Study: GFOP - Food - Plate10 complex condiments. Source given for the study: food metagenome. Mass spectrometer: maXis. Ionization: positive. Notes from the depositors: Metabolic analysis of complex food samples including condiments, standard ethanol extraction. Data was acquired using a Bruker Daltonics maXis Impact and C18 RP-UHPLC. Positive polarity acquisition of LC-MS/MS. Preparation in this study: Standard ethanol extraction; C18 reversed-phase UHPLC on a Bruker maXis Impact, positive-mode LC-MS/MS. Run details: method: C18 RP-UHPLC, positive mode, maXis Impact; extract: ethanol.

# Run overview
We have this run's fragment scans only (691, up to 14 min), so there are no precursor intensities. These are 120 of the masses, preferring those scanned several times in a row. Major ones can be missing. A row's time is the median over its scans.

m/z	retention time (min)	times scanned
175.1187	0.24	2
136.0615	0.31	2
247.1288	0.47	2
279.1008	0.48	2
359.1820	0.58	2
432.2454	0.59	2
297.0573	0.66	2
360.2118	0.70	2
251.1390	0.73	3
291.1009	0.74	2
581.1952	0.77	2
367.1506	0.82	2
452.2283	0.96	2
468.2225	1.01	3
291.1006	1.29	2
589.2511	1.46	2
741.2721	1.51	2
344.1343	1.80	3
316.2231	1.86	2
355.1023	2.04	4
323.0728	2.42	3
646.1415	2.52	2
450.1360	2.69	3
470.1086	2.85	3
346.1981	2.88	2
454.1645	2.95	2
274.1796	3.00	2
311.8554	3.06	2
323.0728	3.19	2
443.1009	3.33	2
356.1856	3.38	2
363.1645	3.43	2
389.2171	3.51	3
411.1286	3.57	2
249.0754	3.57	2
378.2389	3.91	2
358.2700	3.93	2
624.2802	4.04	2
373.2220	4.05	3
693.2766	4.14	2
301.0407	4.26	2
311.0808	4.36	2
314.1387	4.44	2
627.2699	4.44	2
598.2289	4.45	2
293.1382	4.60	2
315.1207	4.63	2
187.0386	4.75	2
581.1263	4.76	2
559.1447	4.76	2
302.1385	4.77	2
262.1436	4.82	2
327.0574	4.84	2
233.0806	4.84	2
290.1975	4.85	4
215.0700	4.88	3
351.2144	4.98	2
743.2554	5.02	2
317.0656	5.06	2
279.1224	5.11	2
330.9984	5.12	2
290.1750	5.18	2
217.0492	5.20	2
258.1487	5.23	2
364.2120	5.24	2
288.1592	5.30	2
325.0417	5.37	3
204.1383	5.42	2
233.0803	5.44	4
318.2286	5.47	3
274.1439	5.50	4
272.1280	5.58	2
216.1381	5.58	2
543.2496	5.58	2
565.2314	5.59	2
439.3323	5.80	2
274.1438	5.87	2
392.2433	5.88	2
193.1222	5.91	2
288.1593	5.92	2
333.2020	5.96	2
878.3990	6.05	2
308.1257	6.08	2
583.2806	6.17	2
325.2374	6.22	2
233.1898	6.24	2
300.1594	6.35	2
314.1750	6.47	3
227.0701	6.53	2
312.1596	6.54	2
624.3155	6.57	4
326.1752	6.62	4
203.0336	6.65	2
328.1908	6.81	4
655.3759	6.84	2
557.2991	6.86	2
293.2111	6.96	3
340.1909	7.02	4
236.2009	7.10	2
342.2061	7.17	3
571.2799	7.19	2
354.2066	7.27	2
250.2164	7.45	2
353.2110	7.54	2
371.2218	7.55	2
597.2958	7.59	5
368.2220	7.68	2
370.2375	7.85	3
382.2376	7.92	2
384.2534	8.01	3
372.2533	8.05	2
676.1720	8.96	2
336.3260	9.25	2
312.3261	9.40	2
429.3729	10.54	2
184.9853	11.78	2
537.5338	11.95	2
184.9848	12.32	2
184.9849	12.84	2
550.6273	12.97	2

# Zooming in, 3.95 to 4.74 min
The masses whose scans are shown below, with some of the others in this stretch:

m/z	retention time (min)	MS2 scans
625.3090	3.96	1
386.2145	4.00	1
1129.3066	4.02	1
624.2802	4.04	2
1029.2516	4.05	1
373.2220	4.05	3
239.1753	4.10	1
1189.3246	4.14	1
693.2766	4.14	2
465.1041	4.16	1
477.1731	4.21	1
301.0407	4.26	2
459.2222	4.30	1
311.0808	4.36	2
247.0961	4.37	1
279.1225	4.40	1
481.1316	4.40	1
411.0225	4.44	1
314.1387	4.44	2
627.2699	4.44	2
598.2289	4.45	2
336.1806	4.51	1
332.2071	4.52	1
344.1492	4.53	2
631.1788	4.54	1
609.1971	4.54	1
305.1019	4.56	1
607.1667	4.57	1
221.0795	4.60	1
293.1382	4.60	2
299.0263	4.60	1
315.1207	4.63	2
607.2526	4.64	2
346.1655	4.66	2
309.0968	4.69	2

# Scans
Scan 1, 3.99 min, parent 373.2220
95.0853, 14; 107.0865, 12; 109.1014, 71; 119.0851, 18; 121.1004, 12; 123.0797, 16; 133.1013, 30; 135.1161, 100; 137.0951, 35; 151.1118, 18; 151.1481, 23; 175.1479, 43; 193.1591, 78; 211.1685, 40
The ion is C19H33O7+. Estimated probability 1.00.
Peak assignments: 95.0853: C7H11+; 109.1014: C8H13+; 119.0851: C9H11+; 121.1004: C9H13+; 123.0797: C8H11O+; 133.1013: C10H13+; 135.1161: C10H15+; 137.0951: C9H13O+; 151.1118: C10H15O+; 151.1481: C11H19+; 175.1479: C13H19+ loss of C6H14O7; 193.1591: C13H21O+ loss of C6H12O6; 211.1685: C13H23O2+ loss of C6H10O5

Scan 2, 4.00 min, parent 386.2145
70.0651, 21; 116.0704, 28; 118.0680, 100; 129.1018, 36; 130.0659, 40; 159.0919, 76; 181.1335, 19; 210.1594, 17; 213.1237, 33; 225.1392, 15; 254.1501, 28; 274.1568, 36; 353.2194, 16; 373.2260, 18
Small ions: 159.0919 C10H11N2+, 129.1018 C6H13N2O+, 116.0704 C5H10NO2+, 70.0651 C4H8N+. No confident formula. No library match.

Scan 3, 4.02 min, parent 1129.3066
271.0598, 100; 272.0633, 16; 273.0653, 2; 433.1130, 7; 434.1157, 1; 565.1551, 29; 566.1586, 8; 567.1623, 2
The ion is C52H57O28+. Estimated probability 0.99.
Candidates for C26H28O14 [2M+H]+, with the chance of each: Apiin, O=c1cc(-c2ccc(O)cc2)oc2cc(OC3OC(CO)C(O)C(O)C3OC3OCC(O)(CO)C3O)cc(O)c12 (17%); something else (83%)
Peak assignments: 271.0598: C15H11O5+; 433.1130: C21H21O10+

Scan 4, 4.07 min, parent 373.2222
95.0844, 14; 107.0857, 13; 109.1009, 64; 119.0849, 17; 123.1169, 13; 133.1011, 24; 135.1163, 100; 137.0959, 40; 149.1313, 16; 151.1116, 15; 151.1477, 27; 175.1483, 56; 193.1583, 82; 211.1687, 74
Likely formula C19H32O7 ([M+H]+, ion C19H33O7+). Estimated probability 0.97. Class: Fatty Acyls.
Candidates for C19H32O7 [M+H]+, with the chance of each: CC1=CC(=O)CC(C)(C)C1CCC(C)OC1OC(CO)C(O)C(O)C1O (12%); something else (88%)
Peak assignments: 95.0844: C7H11+; 107.0857: C8H11+; 109.1009: C8H13+; 119.0849: C9H11+; 123.1169: C9H15+; 133.1011: C10H13+; 135.1163: C10H15+; 137.0959: C9H13O+; 149.1313: C11H17+; 151.1116: C10H15O+; 151.1477: C11H19+; 175.1483: C13H19+ loss of C6H14O7; 193.1583: C13H21O+ loss of C6H12O6; 211.1687: C13H23O2+ loss of C6H10O5

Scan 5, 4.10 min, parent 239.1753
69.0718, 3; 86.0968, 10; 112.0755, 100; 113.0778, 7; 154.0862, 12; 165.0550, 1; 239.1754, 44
Tentatively 1,3-di(piperidin-1-yl)propane-1,3-dione, O=C(CC(=O)N1CCCCC1)N1CCCCC1 (C13H22N2O2, [M+H]+). Estimated probability 0.51.
Candidates for C13H22N2O2 [M+H]+, with the chance of each: 1,3-di(piperidin-1-yl)propane-1,3-dione, O=C(CC(=O)N1CCCCC1)N1CCCCC1 (51%); something else (49%)
Peak assignments: 86.0968: C5H12N+ loss of C8H11NO2; 112.0755: C6H10NO+ loss of C7H13NO; 154.0862: C8H12NO2+ loss of C5H11N; 239.1754: precursor

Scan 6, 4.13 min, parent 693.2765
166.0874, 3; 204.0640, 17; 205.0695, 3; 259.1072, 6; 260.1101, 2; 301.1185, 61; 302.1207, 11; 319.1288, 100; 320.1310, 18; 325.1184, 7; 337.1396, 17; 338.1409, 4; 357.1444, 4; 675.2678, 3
Ion formula probably C35H41N4O11+. Estimated probability 0.74. Class: Tetrapyrroles and derivatives.
Peak assignments: 204.0640: C9H8N4O2+•; 259.1072: C14H15N2O3+; 301.1185: C16H17N2O4+; 319.1288: C16H19N2O5+; 325.1184: C18H17N2O4+; 337.1396: C16H21N2O6+

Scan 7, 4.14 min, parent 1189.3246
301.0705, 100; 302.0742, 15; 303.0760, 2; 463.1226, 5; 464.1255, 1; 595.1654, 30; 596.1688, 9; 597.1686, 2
The ion is C54H61O30+. Estimated probability 0.95.
Peak assignments: 301.0705: C16H13O6+; 463.1226: C22H23O11+

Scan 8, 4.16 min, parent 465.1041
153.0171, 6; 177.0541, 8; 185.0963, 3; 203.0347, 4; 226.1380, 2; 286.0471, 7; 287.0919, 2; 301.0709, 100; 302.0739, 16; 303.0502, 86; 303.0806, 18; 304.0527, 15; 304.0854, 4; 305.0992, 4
The ion is C21H21O12+. Estimated probability 1.00. Class: Flavonoids.
Peak assignments: 153.0171: C7H5O4+; 177.0541: C10H9O3+; 301.0709: C16H13O6+ loss of C5H8O6; 303.0502: C15H11O7+ loss of C6H10O5

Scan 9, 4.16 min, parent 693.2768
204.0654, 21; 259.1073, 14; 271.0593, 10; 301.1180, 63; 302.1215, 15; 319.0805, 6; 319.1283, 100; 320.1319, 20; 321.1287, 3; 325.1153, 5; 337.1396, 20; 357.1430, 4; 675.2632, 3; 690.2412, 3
Likely formula C35H40N4O11 ([M+H]+, ion C35H41N4O11+). Estimated probability 0.71.
Candidates for C35H40N4O11 [M+H]+, with the chance of each: COC(=O)C1C(=O)c2c([nH]c(Cc3[nH]c(C=O)c(C)c3CCO)c2C)C1c1[nH]c(C=C2NC(=O)C(C(O)CO)=C2CO)c(C)c1CCC(=O)O (in silico) (11%); something else (89%)
Peak assignments: 204.0654: C11H10NO3+; 259.1073: C14H15N2O3+; 271.0593: C15H11O5+; 301.1180: C16H17N2O4+; 319.0805: C16H15O7+; 319.1283: C16H19N2O5+; 337.1396: C16H21N2O6+; 357.1430: C19H21N2O5+

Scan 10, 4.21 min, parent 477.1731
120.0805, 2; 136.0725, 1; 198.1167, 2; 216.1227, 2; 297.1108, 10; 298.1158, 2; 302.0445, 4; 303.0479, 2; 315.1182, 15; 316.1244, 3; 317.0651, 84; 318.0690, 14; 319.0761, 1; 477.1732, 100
No confident formula. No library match.

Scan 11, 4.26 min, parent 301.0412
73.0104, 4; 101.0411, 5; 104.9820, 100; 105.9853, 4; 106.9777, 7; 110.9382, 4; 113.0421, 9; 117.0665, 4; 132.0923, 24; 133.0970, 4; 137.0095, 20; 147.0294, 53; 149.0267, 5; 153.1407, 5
Tentative formulas, best first: C9H17O7S2+, score 0.09. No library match.

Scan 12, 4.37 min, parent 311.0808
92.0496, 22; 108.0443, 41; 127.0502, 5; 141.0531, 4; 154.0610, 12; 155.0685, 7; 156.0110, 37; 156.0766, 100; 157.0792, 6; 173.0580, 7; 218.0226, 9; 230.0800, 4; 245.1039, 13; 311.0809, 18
[M+H]+ of C12H14N4O4S, probably Sulfadimethoxine, COc1cc(NS(=O)(=O)c2ccc(N)cc2)nc(OC)n1. Estimated probability 0.79. Class: Benzene and substituted derivatives.
Candidates for C12H14N4O4S [M+H]+, with the chance of each: Sulfadimethoxine, COc1cc(NS(=O)(=O)c2ccc(N)cc2)nc(OC)n1 (79%); sulphamoprine, COc1cc(OC)nc(NS(=O)(=O)c2ccc(N)cc2)n1 (9%); Sulfadoxine, COc1ncnc(NS(=O)(=O)c2ccc(N)cc2)c1OC (5%); something else (7%)
Peak assignments: 92.0496: C6H6N+; 108.0443: C6H6NO+; 127.0502: C5H7N2O2+ loss of C7H8N2O2S; 154.0610: C6H8N3O2+ loss of C6H7NO2S; 156.0110: C6H6NO2S+ loss of C6H9N3O2; 156.0766: C6H10N3O2+ loss of C6H5NO2S; 218.0226: C6H8N3O4S+ loss of C6H7N; 311.0809: precursor

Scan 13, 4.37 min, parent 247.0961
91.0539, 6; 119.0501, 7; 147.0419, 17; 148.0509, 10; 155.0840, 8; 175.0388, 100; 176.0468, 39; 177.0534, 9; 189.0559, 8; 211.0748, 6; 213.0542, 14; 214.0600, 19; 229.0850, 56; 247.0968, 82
[M+H]+, C14H14O4, c12cc3c(cc1ccc(=O)o2)CC(C(C)(C)O)O3, Marmesin [level 2] No standard was run, so an isomer is possible.
Peak assignments: 91.0539: C7H7+ benzyl/tropylium; 148.0509: C9H8O2+•; 175.0388: C10H7O3+ loss of C4H8O; 176.0468: C10H8O3+•; 177.0534: C10H9O3+ loss of C4H6O; 211.0748: C14H11O2+ loss of 2 H2O; 213.0542: C13H9O3+; 229.0850: C14H13O3+ loss of H2O; 247.0968: precursor

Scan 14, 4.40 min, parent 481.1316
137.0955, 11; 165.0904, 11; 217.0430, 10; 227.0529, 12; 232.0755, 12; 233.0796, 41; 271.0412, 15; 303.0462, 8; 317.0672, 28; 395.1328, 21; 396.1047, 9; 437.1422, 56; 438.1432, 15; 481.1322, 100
Small ions: 137.0955 C9H13O+. No confident formula. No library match.

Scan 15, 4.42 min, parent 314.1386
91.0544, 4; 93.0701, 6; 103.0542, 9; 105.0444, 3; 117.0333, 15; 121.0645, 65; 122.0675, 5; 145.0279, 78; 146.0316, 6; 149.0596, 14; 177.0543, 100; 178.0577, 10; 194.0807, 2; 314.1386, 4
[M+H]+ of feruloyltyramine (C18H19NO4); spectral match. COc1cc(C=CC(=O)NCCc2ccc(O)cc2)ccc1O Regioisomers cannot be ruled out by MS2.
Peak assignments: 91.0544: C7H7+ benzyl/tropylium; 93.0701: C7H9+; 103.0542: C8H7+; 117.0333: C8H5O+ loss of C10H15NO3; 121.0645: C8H9O+ loss of C10H11NO3; 145.0279: C9H5O2+ loss of C9H15NO2; 149.0596: C9H9O2+ loss of C9H11NO2; 177.0543: C10H9O3+ feruloyl acylium; 194.0807: C10H12NO3+ loss of C8H8O; 314.1386: precursor

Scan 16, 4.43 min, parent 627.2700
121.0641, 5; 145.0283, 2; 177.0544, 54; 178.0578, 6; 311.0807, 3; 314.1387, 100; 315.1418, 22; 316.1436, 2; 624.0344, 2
Elutes with scan 15, and together they fit one molecule, C18H19NO4, as [M+H]+ there and [2M+H]+ here. That would make the ion C36H39N2O8+.
Peak assignments: 121.0641: C8H9O+; 177.0544: C10H9O3+; 314.1387: C18H20NO4+

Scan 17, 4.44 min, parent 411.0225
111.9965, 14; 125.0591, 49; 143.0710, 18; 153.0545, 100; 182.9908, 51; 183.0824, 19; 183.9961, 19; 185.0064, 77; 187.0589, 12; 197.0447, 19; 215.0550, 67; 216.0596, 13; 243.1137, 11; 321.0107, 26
Small ions: 153.0545 C8H9O3+, 125.0591 C7H9O2+. No confident formula. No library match.

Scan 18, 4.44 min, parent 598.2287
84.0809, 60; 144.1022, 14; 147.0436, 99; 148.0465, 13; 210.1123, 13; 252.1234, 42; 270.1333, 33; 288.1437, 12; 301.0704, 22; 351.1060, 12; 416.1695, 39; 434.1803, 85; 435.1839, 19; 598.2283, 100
Likely formula C31H35NO11 ([M+H]+, ion C31H36NO11+). Estimated probability 0.80.
Peak assignments: 84.0809: C5H10N+; 144.1022: C7H14NO2+; 147.0436: C9H7O2+; 210.1123: C11H16NO3+; 252.1234: C13H18NO4+; 270.1333: C13H20NO5+; 288.1437: C13H22NO6+; 301.0704: C16H13O6+; 351.1060: C17H19O8+; 416.1695: C22H26NO7+ loss of C9H10O4; 434.1803: C22H28NO8+ loss of C9H8O3; 598.2283: precursor

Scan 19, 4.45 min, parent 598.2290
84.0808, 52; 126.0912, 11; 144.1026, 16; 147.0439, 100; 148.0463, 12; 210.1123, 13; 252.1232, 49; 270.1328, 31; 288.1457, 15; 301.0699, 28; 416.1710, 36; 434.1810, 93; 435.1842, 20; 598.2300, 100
Likely formula C31H35NO11 ([M+H]+, ion C31H36NO11+). Estimated probability 0.80.
Peak assignments: 84.0808: C5H10N+; 126.0912: C7H12NO+; 147.0439: C9H7O2+; 210.1123: C11H16NO3+; 252.1232: C13H18NO4+; 270.1328: C13H20NO5+; 301.0699: C16H13O6+; 416.1710: C22H26NO7+ loss of C9H10O4; 434.1810: C22H28NO8+ loss of C9H8O3; 598.2300: precursor

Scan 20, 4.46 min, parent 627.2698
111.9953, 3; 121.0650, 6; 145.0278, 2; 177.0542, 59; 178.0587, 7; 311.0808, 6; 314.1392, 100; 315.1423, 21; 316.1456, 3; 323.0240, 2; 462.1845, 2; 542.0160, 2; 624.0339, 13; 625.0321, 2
Comes out with scan 15, and together they fit one molecule, C18H19NO4, as [M+H]+ there and [2M+H]+ here. So this ion is probably C36H39N2O8+.

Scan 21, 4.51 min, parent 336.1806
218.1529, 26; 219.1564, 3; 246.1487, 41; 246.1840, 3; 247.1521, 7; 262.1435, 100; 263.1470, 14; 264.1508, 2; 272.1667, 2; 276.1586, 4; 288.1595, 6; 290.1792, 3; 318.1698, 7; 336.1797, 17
Likely formula C18H25NO5 ([M+H]+, ion C18H26NO5+). Estimated probability 0.94.
Candidates for C18H25NO5 [M+H]+, with the chance of each: CC1CC(C2CCC34OC(CCC35CC(C)C(=O)O5)CN24)OC1=O (25%); CC1CC(C2CCC34OC(CCC35CC(=O)C(C)O5)CN24)OC1=O (12%); CC1CC(C2CCC3N2CC=CCC32OC(=O)C(C)C2O)OC1=O (in silico) (3%); something else (60%)
Peak assignments: 218.1529: C14H20NO+ loss of C4H6O4; 246.1487: C15H20NO2+ loss of C3H6O3; 262.1435: C15H20NO3+ loss of C3H6O2; 276.1586: C16H22NO3+ loss of C2H4O2; 288.1595: C17H22NO3+ loss of CH4O2; 318.1698: C18H24NO4+ loss of H2O; 336.1797: precursor

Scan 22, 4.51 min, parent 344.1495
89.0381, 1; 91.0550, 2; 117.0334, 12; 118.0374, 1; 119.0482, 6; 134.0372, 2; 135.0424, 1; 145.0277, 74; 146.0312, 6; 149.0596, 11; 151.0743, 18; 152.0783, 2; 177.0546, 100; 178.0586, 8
Level 2: n-feruloyl-3-methoxytyramine | C19H21NO5 | [M+H]+ | O(C)c1cc(CCN=C(O)C=Cc2ccc(O)c(OC)c2)ccc1O. Class: Cinnamic acids and derivatives.
Peak assignments: 117.0334: C8H5O+; 119.0482: C8H7O+; 145.0277: C9H5O2+ loss of C10H17NO3; 149.0596: C9H9O2+ loss of C10H13NO3; 151.0743: C9H11O2+ loss of C10H11NO3; 177.0546: C10H9O3+ loss of C9H13NO2

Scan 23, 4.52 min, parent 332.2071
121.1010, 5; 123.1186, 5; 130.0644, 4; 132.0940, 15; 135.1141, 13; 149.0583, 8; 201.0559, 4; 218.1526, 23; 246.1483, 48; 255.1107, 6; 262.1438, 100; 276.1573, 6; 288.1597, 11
Tentative formulas, best first: C16H30NO6+, score 0.59. Under C16H30NO6+: peaks explained: 262.1438 C15H20NO3+, 246.1483 C15H20NO2+, 218.1526 C14H20NO+, 130.0644 C9H8N+, 121.1010 C9H13+. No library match.

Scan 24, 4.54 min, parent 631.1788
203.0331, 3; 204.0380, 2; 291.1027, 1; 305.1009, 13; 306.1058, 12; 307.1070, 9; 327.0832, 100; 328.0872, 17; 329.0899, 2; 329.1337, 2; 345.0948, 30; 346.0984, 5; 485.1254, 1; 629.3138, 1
The ion is C32H32NaO12+. Estimated probability 0.98. Class: Coumarins and derivatives.
Peak assignments: 305.1009: C16H17O6+; 306.1058: C14H19NaO6+•; 327.0832: C16H16NaO6+

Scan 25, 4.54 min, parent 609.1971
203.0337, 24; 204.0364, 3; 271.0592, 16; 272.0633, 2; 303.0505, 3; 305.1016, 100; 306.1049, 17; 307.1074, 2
The ion is C32H33O12+. Another ion of the same compound would help confirm this. Estimated probability 0.96.
Peak assignments: 203.0337: C11H7O4+; 271.0592: C15H11O5+; 305.1016: C16H17O6+

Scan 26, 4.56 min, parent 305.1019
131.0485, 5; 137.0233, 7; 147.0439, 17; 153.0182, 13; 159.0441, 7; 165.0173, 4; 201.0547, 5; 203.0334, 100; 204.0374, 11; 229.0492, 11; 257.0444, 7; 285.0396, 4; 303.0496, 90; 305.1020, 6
Tentatively Oxypeucedanin, CC(C)(O)C(O)COc1c2ccoc2cc2oc(=O)ccc12 (C16H16O6, [M+H]+). Estimated probability 0.60. Class: Coumarins and derivatives.
Candidates for C16H16O6 [M+H]+, with the chance of each: Oxypeucedanin, CC(C)(O)C(O)COc1c2ccoc2cc2oc(=O)ccc12 (60%); something else (40%)
Peak assignments: 131.0485: C9H7O+ loss of C7H10O5; 137.0233: C7H5O3+ loss of C9H12O3; 147.0439: C9H7O2+ loss of C7H10O4; 153.0182: C7H5O4+ loss of C9H12O2; 159.0441: C10H7O2+ loss of C6H10O4; 201.0547: C12H9O3+ loss of C4H8O3; 203.0334: C11H7O4+ loss of C5H10O2; 229.0492: C13H9O4+ loss of C3H8O2; 257.0444: C14H9O5+; 305.1020: precursor

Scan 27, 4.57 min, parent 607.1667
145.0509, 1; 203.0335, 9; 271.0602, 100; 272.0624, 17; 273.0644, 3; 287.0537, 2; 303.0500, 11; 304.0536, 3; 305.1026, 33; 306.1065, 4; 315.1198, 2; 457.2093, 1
The ion is C28H31O15+. Estimated probability 0.99. Class: Flavonoids.
Peak assignments: 203.0335: C11H7O4+; 271.0602: C15H11O5+; 303.0500: C15H11O7+

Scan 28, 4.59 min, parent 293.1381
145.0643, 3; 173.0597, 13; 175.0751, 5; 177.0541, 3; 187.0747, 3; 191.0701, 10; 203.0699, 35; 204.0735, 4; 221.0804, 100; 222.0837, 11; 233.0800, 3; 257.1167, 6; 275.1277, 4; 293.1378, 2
The ion is C16H21O5+. Estimated probability 1.00. Class: Benzopyrans.
Candidates for C16H20O5 [M+H]+, with the chance of each: Coriandrone B, COc1cc2c(c3c1CC(O)C(C)(C)O3)C(=O)OC(C)C2 (14%); C=C(C)C(O)Cc1c(OC)cc2c(c1O)C(=O)OC(C)C2 (7%); COc1cc2c(c(O)c1CC1OC1(C)C)C(=O)OC(C)C2 (in silico) (5%); Coriandrone A, COc1cc2c(c3c1CC(C(C)(C)O)O3)C(=O)OC(C)C2 (5%); something else (69%)
Peak assignments: 173.0597: C11H9O2+ loss of C5H12O3; 175.0751: C11H11O2+ loss of C5H10O3; 191.0701: C11H11O3+ loss of C5H10O2; 203.0699: C12H11O3+ loss of C4H10O2; 221.0804: C12H13O4+ loss of C4H8O; 257.1167: C16H17O3+ loss of 2 H2O; 275.1277: C16H19O4+ loss of H2O; 293.1378: precursor

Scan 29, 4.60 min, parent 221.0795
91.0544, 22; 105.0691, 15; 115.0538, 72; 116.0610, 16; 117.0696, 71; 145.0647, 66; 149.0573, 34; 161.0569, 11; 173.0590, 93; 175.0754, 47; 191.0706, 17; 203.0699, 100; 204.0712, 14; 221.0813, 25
Mass differences fit C2H4O2 to 161.0569. Small ions: 117.0696 C9H9+, 115.0538 C9H7+, 105.0691 C8H9+, 91.0544 C7H7+. No confident formula. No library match.

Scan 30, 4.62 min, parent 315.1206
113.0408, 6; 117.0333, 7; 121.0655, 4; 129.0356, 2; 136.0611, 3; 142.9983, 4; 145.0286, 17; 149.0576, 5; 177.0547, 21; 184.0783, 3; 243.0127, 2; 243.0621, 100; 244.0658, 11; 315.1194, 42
The ion is C16H20NaO5+. Estimated probability 0.98. Class: Benzopyrans. Another ion of the same compound would help confirm this.
Peak assignments: 117.0333: C8H5O+ loss of C8H15NaO4; 145.0286: C9H5O2+ loss of C7H15NaO3; 149.0576: C7H10NaO2+ loss of C9H10O3; 177.0547: C10H9O3+ loss of C6H11NaO2; 243.0621: C12H12NaO4+ loss of C4H8O; 315.1194: precursor

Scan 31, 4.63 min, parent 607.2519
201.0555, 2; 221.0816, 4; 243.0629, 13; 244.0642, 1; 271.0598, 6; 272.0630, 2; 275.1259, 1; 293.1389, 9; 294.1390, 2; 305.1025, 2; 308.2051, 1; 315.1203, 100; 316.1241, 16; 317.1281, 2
The ion is C32H40NaO10+. Estimated probability 0.98. Class: Benzopyrans. Another ion of the same compound would help confirm this.
Peak assignments: 243.0629: C12H12NaO4+; 271.0598: C15H11O5+; 315.1203: C16H20NaO5+

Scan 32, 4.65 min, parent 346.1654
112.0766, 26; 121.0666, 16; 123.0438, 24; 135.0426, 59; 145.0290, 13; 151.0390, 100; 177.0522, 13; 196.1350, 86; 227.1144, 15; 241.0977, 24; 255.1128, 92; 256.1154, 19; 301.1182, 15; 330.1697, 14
The ion is C19H24NO5+. A better scan would help confirm this.

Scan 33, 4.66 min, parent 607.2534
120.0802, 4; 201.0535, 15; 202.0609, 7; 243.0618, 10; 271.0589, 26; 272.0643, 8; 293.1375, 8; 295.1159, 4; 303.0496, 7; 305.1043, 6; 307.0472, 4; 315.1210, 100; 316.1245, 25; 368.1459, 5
Ion formula probably C32H40NaO10+. Another ion of the same compound would help confirm this. Estimated probability 0.80.
Peak assignments: 201.0535: C12H9O3+; 243.0618: C12H12NaO4+; 271.0589: C15H11O5+; 293.1375: C16H21O5+; 295.1159: C15H19O6+; 303.0496: C15H11O7+; 315.1210: C18H19O5+

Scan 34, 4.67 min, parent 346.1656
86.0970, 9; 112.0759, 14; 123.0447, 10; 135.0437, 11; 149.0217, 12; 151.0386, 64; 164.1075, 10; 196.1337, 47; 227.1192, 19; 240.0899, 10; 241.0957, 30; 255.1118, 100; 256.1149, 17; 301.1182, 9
Ion formula probably C19H24NO5+. A better scan would help confirm this.

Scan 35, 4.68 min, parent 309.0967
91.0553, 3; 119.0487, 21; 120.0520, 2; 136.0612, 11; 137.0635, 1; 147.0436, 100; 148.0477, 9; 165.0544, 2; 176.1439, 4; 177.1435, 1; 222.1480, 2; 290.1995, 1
[M+H-H2O]+ of C15H18O8; a weak lead is O=C(C=Cc1ccc(O)cc1)OC1C(O)OC(CO)C(O)C1O or something close to it. Estimated probability 0.51.
Peak assignments: 119.0487: C8H7O+ loss of C7H10O6; 147.0436: C9H7O2+ loss of C6H10O5

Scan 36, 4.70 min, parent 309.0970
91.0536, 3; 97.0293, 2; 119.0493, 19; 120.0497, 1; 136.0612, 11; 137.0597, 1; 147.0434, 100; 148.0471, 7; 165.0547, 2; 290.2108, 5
[M+H-H2O]+ of C15H18O8; a weak lead is O=C(C=Cc1ccc(O)cc1)OC1C(O)OC(CO)C(O)C1O or something close to it. Estimated probability 0.51. Class: Cinnamic acids and derivatives.
Peak assignments: 119.0493: C8H7O+ loss of C7H10O6; 147.0434: C9H7O2+ loss of C6H10O5

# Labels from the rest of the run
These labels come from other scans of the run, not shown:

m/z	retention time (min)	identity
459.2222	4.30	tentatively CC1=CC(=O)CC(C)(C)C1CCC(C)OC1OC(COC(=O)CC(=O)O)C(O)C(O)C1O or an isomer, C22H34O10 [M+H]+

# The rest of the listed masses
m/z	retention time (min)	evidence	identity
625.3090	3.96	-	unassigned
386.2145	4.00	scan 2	unassigned
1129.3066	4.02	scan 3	C52H57O28+
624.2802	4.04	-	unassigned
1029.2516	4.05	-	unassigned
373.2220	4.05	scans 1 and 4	probably C19H32O7 [M+H]+
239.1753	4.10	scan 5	tentatively 1,3-di(piperidin-1-yl)propane-1,3-dione, C13H22N2O2 [M+H]+
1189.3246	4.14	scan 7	C54H61O30+
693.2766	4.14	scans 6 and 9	probably C35H40N4O11 [M+H]+
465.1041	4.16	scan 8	C21H21O12+
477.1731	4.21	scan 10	unassigned
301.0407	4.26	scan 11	unassigned
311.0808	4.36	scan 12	likely Sulfadimethoxine, C12H14N4O4S [M+H]+, often an added standard
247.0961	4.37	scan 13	putatively Marmesin, C14H14O4 [M+H]+
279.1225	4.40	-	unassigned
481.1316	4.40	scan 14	unassigned
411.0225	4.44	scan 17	unassigned
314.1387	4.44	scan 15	putatively feruloyltyramine, C18H19NO4 [M+H]+
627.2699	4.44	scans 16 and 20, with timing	probably [2M+H]+ of the molecule that gives 314.1387 (putatively feruloyltyramine)
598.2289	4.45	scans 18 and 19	probably C31H35NO11 [M+H]+
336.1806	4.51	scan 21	probably C18H25NO5 [M+H]+
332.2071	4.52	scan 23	unassigned
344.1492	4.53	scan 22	putatively n-feruloyl-3-methoxytyramine, C19H21NO5 [M+H]+
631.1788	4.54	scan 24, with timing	probably [2M+Na]+ of the molecule that gives 305.1019 (tentatively Oxypeucedanin)
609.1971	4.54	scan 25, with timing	probably [2M+H]+ of the molecule that gives 305.1019 (tentatively Oxypeucedanin)
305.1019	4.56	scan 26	tentatively Oxypeucedanin, C16H16O6 [M+H]+
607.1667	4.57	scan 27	C28H31O15+
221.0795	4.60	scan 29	unassigned
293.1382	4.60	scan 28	C16H21O5+
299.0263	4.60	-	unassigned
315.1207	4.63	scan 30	probably C16H20NaO5+
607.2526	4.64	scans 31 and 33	probably C32H40NaO10+
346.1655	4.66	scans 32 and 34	probably C19H24NO5+
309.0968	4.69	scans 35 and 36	tentatively O=C(C=Cc1ccc(O)cc1)OC1C(O)OC(CO)C(O)C1O or an isomer, C15H18O8 [M+H-H2O]+

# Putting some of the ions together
- At 4.44 min, 2 masses probably come from one molecule, putatively feruloyltyramine (C18H19NO4): 314.1387 [M+H]+ and 627.2699 [2M+H]+.
- At 4.56 min, 3 masses probably come from one molecule, tentatively Oxypeucedanin (C16H16O6): 305.1019 [M+H]+, 609.1971 [2M+H]+ and 631.1788 [2M+Na]+.